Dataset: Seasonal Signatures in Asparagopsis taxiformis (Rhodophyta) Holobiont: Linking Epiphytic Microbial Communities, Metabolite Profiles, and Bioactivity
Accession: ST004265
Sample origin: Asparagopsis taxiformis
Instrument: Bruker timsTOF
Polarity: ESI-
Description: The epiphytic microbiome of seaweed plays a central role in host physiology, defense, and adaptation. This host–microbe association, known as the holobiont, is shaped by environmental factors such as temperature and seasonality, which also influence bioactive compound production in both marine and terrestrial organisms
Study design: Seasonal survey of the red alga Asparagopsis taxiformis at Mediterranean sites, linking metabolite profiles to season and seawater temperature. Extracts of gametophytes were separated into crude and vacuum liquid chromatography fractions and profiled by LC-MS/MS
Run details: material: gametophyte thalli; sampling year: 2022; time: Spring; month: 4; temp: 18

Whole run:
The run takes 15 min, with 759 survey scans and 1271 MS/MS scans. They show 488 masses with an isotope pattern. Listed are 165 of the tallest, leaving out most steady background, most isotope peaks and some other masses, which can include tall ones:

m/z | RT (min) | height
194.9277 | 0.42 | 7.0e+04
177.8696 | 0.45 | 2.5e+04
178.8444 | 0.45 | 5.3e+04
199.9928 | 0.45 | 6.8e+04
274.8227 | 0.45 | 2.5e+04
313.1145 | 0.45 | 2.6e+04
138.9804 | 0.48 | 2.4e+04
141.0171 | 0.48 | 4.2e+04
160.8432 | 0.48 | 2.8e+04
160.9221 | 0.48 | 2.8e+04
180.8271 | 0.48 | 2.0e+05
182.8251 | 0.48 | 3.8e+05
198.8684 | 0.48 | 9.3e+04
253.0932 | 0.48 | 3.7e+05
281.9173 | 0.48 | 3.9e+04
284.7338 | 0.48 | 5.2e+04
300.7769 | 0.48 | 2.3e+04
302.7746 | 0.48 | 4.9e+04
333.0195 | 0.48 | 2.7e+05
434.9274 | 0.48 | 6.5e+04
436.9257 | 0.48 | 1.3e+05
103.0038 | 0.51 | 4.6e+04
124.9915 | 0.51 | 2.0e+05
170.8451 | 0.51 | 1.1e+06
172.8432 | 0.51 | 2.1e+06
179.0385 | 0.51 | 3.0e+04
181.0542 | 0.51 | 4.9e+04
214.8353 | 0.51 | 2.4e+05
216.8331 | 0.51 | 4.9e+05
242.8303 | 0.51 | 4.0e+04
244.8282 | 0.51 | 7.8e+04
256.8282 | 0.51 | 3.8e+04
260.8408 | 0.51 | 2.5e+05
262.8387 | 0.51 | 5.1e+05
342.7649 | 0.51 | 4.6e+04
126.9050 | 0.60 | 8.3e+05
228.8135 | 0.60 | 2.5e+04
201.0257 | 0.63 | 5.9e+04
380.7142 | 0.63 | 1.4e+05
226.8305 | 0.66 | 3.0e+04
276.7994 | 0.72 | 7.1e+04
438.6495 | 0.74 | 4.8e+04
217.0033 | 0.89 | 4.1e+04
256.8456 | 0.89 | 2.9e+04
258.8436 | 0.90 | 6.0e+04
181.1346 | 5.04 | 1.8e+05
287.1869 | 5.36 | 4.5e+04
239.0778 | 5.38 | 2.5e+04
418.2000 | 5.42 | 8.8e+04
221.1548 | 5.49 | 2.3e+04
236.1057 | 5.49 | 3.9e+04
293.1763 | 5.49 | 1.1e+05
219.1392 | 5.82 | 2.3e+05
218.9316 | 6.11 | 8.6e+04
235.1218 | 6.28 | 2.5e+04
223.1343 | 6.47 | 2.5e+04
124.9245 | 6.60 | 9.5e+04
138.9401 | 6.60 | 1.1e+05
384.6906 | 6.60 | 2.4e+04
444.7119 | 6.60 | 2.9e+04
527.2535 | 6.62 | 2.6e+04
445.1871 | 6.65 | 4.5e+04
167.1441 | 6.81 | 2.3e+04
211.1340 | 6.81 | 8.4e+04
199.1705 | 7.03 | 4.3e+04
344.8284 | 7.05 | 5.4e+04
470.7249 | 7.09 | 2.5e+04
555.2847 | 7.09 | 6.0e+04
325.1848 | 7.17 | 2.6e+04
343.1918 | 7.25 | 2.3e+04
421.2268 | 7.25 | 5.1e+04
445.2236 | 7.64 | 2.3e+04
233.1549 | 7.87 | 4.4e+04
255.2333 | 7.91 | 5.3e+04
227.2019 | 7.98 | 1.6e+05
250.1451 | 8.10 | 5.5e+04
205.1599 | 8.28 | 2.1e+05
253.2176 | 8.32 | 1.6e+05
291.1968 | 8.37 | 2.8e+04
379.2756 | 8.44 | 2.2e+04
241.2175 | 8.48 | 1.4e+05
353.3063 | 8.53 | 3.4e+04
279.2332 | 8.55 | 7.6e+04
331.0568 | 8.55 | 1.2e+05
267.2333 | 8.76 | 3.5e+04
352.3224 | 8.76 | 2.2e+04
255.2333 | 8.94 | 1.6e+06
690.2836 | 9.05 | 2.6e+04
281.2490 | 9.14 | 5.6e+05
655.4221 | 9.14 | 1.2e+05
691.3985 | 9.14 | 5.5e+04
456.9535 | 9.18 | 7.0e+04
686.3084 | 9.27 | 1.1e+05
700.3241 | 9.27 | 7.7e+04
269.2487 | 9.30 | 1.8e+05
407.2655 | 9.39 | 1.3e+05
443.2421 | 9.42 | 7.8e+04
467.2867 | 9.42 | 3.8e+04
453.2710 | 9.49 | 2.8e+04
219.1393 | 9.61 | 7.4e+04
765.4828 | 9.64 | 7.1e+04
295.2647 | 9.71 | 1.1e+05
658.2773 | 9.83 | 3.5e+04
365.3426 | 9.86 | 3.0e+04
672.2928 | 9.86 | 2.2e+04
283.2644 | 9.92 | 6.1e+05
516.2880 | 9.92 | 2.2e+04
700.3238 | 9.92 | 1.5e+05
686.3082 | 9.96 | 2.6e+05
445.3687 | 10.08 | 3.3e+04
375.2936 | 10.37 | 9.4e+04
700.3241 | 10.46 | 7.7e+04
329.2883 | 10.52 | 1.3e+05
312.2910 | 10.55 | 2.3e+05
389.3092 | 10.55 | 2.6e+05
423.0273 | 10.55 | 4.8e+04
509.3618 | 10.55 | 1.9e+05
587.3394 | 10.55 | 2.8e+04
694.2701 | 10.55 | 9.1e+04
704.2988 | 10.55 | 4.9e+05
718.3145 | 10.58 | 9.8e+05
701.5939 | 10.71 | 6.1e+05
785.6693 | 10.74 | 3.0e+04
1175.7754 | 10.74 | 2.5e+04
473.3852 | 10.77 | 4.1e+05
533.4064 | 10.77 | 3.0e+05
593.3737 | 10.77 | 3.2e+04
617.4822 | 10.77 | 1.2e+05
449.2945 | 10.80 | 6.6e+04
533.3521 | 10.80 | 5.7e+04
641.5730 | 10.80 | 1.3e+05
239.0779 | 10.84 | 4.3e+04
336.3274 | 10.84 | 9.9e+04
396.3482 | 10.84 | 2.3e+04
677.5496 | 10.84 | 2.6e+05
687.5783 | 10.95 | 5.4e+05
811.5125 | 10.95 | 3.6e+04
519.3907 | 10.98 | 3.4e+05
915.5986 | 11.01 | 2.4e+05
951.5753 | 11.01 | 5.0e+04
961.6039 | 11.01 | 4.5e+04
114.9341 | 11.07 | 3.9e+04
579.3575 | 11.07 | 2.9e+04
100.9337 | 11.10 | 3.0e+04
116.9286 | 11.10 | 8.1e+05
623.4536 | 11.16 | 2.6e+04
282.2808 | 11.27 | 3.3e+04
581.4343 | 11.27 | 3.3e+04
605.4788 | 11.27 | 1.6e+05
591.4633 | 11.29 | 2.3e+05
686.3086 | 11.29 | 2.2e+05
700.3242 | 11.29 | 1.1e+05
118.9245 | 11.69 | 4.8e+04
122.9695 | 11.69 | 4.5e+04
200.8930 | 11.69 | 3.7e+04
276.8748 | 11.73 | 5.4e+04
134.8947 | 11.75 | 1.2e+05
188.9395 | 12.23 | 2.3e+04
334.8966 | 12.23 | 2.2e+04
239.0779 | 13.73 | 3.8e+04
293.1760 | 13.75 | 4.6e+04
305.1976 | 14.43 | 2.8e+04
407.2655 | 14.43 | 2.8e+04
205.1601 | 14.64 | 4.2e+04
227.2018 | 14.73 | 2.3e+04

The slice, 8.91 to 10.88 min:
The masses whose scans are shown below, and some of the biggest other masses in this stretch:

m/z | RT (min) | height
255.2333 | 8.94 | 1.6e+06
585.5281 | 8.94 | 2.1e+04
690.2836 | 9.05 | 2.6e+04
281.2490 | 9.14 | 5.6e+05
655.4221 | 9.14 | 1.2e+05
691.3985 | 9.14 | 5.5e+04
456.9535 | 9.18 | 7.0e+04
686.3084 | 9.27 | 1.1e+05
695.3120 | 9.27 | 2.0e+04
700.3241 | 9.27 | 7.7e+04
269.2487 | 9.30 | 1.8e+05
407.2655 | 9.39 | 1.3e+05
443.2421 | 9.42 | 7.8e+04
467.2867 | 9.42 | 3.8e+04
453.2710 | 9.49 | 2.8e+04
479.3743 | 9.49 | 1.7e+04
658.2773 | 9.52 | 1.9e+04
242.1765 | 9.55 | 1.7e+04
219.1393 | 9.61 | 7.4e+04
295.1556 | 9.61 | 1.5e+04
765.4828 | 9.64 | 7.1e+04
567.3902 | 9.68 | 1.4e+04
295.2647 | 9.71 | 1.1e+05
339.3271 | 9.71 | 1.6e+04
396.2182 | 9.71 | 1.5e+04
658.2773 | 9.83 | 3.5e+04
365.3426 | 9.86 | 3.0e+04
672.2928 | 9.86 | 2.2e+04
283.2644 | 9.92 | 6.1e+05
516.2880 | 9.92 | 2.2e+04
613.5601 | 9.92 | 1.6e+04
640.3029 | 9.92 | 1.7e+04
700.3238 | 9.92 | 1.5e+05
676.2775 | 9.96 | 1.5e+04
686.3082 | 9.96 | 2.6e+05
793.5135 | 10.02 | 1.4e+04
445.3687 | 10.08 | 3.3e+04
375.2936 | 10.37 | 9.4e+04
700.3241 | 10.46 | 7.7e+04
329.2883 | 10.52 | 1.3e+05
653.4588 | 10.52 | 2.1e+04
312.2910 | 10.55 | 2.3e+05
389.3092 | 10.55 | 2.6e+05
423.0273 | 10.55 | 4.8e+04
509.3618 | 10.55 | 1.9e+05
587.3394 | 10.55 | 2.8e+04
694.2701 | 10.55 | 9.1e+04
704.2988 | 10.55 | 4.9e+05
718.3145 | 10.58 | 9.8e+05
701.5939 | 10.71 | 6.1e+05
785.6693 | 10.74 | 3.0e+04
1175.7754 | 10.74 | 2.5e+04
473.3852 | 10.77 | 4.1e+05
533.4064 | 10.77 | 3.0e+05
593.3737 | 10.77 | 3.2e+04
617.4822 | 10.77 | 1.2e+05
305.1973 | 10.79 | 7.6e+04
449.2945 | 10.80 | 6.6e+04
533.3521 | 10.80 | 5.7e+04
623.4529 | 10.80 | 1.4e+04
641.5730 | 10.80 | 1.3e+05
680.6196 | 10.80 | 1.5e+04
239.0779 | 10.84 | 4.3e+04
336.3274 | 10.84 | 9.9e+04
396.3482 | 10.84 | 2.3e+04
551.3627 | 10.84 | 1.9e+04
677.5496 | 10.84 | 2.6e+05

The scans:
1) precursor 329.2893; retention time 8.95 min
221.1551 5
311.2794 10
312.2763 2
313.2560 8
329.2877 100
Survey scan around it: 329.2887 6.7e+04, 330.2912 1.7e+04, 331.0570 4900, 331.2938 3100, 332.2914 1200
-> Neutral losses: H2O to 311.2794. Best ion formula, uncertain: C20H41OS-. A better scan would help confirm this.

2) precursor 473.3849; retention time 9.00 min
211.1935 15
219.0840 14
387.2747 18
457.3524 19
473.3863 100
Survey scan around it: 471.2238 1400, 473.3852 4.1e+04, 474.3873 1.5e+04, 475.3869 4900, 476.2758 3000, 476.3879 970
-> Best ion formula, uncertain: C27H53O6-. Another ion of the same compound would help confirm this. Confidence 0.80.

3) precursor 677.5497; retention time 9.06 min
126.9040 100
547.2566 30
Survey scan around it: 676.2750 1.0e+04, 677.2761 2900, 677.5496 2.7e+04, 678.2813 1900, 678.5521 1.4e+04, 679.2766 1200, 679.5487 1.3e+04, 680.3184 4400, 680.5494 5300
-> Likely inorganic or metal-containing ion. A better scan would help confirm this. Confidence 0.78.

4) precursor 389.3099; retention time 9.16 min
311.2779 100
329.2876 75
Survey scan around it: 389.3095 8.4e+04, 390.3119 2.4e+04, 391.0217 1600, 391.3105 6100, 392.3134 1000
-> Neutral losses: C2H4O2 to 329.2876. Best ion formula, uncertain: C22H45O3S-. Another ion of the same compound would help confirm this. Confidence 0.60.

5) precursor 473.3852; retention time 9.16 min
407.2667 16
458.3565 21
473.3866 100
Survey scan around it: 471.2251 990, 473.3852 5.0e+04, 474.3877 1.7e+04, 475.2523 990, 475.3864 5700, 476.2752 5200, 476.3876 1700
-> Best ion formula, uncertain: C27H53O6-. Another ion of the same compound would help confirm this.

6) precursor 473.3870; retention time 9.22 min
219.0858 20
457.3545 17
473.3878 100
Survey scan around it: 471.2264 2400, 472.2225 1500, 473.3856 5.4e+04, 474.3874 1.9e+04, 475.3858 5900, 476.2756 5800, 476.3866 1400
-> Best ion formula, uncertain: C27H53O6-. Another ion of the same compound would help confirm this.

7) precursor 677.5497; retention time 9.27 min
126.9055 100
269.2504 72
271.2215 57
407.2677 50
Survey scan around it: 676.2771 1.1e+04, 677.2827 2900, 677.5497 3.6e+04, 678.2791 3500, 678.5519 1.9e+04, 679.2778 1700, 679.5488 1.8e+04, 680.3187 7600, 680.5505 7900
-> Likely inorganic or metal-containing ion. A better scan would help confirm this. Confidence 0.78.

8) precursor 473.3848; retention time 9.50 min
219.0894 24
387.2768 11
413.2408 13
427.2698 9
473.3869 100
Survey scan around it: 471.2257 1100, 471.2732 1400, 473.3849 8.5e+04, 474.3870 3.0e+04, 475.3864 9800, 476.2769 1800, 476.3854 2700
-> Best ion formula, uncertain: C27H53O6-. Another ion of the same compound would help confirm this.

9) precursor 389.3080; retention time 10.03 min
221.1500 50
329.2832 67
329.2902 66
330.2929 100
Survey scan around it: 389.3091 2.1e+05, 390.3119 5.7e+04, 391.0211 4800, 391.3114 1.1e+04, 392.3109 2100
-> Composition C25H41O3-; not identified further. A better scan would help confirm this.

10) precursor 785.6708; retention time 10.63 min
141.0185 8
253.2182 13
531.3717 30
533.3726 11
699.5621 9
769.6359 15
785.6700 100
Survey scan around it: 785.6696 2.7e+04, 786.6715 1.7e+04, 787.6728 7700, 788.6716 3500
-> Best ion formula, uncertain: C50H89O6-. A better scan would help confirm this.

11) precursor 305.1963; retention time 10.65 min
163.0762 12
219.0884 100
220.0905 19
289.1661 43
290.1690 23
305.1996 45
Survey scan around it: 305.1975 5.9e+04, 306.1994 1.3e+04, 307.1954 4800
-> Best ion formula, uncertain: C15H29O6-. A better scan would help confirm this. Confidence 0.79.

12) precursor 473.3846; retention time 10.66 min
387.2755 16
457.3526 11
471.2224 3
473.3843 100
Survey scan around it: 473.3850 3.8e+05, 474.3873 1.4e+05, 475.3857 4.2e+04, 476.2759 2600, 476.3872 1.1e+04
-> Best ion formula, uncertain: C27H53O6-. Confidence 0.60.

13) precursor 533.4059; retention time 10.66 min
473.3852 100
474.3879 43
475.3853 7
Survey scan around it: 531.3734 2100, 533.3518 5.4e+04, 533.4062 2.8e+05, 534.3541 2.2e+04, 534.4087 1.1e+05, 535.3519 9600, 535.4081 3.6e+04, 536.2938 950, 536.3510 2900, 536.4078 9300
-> Neutral losses: C2H4O2 to 473.3852. Best ion formula, uncertain: C29H57O8-. Another ion of the same compound would help confirm this. Confidence 0.87.

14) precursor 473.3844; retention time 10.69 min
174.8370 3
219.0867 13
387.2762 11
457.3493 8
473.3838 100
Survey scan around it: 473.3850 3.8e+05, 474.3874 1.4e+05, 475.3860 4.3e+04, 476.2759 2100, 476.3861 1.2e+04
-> Elutes with scan 13, which has this ion among its fragments, so it may be a piece broken off in the ion source. From this scan alone: Composition C27H53O6-; not identified further. A better scan would help confirm this. Confidence 0.92.

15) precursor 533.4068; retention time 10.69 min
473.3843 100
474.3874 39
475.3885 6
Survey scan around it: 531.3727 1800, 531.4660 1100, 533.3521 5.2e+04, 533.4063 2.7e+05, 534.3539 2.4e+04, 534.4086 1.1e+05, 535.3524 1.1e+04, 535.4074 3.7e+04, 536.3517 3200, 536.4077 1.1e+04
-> Neutral losses: C2H4O2 to 473.3843. Best ion formula, uncertain: C29H57O8-. Another ion of the same compound would help confirm this. Confidence 0.83.

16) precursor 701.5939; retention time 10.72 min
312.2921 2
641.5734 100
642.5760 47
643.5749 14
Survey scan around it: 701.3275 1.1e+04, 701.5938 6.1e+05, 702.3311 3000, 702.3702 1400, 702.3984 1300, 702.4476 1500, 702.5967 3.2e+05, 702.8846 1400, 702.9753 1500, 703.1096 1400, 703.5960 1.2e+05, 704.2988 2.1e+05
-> Neutral losses: C2H4O2 to 641.5734. Best ion formula, uncertain: C41H81O8-. Another ion of the same compound would help confirm this. Confidence 0.63.

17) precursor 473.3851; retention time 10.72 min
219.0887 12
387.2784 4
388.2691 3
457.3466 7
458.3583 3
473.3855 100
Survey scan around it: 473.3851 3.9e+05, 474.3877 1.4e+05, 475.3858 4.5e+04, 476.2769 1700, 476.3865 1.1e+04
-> Elutes with scan 13, whose fragments include this mass, so it may be a piece formed before the scan. Without that clue: Composition C27H53O6-; not identified further. A better scan would help confirm this.

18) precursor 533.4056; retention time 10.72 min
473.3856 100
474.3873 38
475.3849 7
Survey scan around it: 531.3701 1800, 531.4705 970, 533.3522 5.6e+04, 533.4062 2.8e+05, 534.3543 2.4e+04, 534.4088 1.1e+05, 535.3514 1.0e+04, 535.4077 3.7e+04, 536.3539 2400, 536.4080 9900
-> Neutral losses: C2H4O2 to 473.3856. Best ion formula, uncertain: C29H57O8-. Another ion of the same compound would help confirm this. Confidence 0.75.

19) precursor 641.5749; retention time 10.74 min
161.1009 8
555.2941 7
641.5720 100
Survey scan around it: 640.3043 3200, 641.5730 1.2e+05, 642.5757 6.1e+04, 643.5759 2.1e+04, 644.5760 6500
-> Appears at about the same time as scan 16, whose fragments include this mass, so it may be a piece formed before the scan. Going by this scan only: Best ion formula, uncertain: C39H77O6-. A better scan would help confirm this.

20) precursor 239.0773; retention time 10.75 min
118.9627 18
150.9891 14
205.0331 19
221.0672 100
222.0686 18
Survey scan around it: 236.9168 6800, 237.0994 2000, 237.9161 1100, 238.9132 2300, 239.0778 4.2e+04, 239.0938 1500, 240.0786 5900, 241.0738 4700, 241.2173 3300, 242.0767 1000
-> Neutral losses: H2O to 221.0672. Best ion formula, uncertain: C8H15O8-. A better scan would help confirm this. Confidence 0.86.

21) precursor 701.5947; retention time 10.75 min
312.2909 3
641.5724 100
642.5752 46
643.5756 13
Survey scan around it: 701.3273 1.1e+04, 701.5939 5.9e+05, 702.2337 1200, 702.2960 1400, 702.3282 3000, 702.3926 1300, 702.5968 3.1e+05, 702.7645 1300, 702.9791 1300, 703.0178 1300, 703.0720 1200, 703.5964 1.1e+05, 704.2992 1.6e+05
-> Neutral losses: C2H4O2 to 641.5724. Best ion formula, uncertain: C41H81O8-. Another ion of the same compound would help confirm this. Confidence 0.51.

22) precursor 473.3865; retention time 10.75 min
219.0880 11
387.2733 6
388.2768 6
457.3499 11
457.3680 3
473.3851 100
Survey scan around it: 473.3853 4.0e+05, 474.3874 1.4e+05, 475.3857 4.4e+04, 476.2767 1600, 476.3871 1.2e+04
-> Comes out with scan 13, whose fragments include this mass, so it may be a piece broken off in the ion source. From this scan alone: Composition C27H53O6-; not identified further. A better scan would help confirm this.

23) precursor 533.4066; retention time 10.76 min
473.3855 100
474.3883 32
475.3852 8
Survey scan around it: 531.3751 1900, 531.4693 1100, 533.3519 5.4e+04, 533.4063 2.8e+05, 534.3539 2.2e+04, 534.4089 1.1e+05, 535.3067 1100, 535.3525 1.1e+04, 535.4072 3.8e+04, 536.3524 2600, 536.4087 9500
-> Neutral losses: C2H4O2 to 473.3855. Best ion formula, uncertain: C29H57O8-. Another ion of the same compound would help confirm this. Confidence 0.78.

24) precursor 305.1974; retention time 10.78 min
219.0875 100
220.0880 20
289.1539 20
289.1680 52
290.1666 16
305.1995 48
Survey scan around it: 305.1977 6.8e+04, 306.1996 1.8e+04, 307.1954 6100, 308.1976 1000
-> Best ion formula, uncertain: C15H29O6-. A better scan would help confirm this.

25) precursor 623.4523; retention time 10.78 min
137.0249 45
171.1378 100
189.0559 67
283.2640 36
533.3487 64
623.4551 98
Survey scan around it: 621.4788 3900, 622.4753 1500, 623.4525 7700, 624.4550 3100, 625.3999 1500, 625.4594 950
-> Best ion formula, uncertain: C36H63O8-.

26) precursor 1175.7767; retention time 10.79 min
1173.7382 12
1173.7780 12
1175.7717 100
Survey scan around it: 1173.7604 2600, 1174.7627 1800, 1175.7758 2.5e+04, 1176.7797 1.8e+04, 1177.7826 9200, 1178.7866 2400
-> Composition C73H107O12-; not identified further. A better scan would help confirm this.

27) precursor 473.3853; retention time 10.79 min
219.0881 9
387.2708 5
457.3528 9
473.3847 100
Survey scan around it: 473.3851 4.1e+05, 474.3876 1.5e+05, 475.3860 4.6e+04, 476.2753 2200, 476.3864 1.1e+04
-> Appears at about the same time as scan 13, whose fragments include this mass, so it may be a piece broken off in the ion source. Without that clue: Composition C27H53O6-; not identified further. A better scan would help confirm this. Confidence 0.92.

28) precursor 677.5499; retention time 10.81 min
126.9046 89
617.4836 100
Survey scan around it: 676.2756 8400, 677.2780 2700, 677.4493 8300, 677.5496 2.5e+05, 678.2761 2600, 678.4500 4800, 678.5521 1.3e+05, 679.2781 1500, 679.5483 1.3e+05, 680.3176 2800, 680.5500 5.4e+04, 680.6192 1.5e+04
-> Likely inorganic or metal-containing ion. A better scan would help confirm this. Confidence 0.78.

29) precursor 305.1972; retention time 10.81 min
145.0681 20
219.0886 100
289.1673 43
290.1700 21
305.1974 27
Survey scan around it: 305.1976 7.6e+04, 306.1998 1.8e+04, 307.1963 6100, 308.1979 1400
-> Best ion formula, uncertain: C15H29O6-. A better scan would help confirm this.

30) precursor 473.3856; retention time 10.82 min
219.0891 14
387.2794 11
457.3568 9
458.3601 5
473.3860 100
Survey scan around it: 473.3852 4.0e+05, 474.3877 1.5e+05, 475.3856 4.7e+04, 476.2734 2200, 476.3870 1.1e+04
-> Comes out with scan 13, whose fragments include this mass, so it may be a piece formed before the scan. Without that clue: Best ion formula, uncertain: C27H53O6-. Another ion of the same compound would help confirm this.

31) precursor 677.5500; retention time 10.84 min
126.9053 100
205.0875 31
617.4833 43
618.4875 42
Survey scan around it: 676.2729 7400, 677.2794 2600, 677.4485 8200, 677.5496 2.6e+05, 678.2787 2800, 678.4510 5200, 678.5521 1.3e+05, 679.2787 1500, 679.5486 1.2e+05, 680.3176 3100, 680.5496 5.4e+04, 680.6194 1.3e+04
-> Best ion formula, uncertain: C39H78ClO6-. Another ion of the same compound would help confirm this. Much of the strong signal is not assigned to this ion.

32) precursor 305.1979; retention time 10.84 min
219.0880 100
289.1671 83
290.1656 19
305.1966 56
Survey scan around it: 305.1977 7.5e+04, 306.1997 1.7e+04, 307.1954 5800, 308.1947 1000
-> Best ion formula, uncertain: C15H29O6-. A better scan would help confirm this.

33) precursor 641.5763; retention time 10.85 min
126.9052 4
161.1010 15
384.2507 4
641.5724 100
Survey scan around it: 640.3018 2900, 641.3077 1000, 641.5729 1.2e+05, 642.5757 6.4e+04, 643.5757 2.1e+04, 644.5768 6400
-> Comes out with scan 16, whose fragments include this mass, so it may be a piece formed before the scan. Going by this scan only: Best ion formula, uncertain: C39H77O6-. A better scan would help confirm this.

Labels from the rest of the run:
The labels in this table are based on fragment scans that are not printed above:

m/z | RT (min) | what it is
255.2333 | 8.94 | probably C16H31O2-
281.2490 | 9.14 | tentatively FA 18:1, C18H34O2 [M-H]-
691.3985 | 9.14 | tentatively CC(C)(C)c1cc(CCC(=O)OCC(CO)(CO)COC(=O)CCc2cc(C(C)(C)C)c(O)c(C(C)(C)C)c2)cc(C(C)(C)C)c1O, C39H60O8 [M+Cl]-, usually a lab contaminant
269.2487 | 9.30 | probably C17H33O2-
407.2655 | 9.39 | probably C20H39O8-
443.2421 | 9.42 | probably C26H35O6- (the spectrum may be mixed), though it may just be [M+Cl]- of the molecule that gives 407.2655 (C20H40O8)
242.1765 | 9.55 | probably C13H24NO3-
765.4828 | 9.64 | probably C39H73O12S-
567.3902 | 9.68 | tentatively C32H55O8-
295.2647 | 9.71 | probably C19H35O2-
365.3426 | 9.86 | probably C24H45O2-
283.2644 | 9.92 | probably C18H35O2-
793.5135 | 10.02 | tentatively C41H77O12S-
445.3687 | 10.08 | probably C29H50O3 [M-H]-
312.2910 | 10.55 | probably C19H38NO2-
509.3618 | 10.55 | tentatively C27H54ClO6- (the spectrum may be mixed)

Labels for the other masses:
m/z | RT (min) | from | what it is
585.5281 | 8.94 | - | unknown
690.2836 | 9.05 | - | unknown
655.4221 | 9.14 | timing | probably [M-H]- of the molecule that gives 691.3985 (C39H60O8), usually a lab contaminant
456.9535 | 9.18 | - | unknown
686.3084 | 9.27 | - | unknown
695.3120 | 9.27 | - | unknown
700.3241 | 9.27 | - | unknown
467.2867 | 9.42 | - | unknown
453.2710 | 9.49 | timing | probably [M+HCOO]- of the molecule that gives 407.2655 (C20H40O8)
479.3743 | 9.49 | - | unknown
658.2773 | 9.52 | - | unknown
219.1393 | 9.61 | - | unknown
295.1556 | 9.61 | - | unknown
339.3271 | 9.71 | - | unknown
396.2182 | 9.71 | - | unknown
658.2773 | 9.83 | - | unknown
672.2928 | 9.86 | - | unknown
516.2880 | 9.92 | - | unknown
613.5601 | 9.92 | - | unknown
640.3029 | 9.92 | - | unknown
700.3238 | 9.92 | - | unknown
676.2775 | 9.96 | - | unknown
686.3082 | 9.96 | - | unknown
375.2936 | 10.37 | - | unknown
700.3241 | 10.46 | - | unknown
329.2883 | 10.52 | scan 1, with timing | C20H41OS-, probably an in-source fragment of the molecule that gives 389.3092 (tentatively C22H45O3S-)
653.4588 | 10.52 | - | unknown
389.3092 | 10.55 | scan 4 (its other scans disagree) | tentatively C22H45O3S-
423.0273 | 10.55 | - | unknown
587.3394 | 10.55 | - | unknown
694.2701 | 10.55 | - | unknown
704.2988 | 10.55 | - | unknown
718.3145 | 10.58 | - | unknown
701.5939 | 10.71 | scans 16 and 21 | tentatively C41H81O8-
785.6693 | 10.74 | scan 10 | tentatively C50H89O6-
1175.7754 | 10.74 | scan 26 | probably C73H107O12-
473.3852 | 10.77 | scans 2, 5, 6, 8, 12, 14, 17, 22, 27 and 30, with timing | C27H53O6-, probably an in-source fragment of the molecule that gives 533.4064 (tentatively C29H57O8-)
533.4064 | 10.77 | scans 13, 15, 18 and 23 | tentatively C29H57O8-
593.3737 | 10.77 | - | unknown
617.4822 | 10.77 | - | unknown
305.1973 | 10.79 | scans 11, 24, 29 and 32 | tentatively C15H29O6-
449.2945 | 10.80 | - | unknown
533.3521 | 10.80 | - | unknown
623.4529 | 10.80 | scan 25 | tentatively C36H63O8-
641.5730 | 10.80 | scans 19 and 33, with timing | C39H77O6-, probably an in-source fragment of the molecule that gives 701.5939 (tentatively C41H81O8-)
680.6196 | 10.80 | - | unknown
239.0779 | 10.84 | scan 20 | tentatively C8H15O8-
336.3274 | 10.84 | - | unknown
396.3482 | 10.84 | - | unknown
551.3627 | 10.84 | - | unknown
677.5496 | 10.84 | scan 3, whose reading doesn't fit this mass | unknown

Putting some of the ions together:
- At 9.14 min, 2 masses probably come from one molecule, tentatively CC(C)(C)c1cc(CCC(=O)OCC(CO)(CO)COC(=O)CCc2cc(C(C)(C)C)c(O)c(C(C)(C)C)c2)cc(C(C)(C)C)c1O (C39H60O8), usually a lab contaminant: 691.3985 [M+Cl]- and 655.4221 [M-H]-.
- At 9.39 min, 2 masses probably come from one molecule, C20H40O8: 407.2655 [M-H]- and 453.2710 [M+HCOO]-.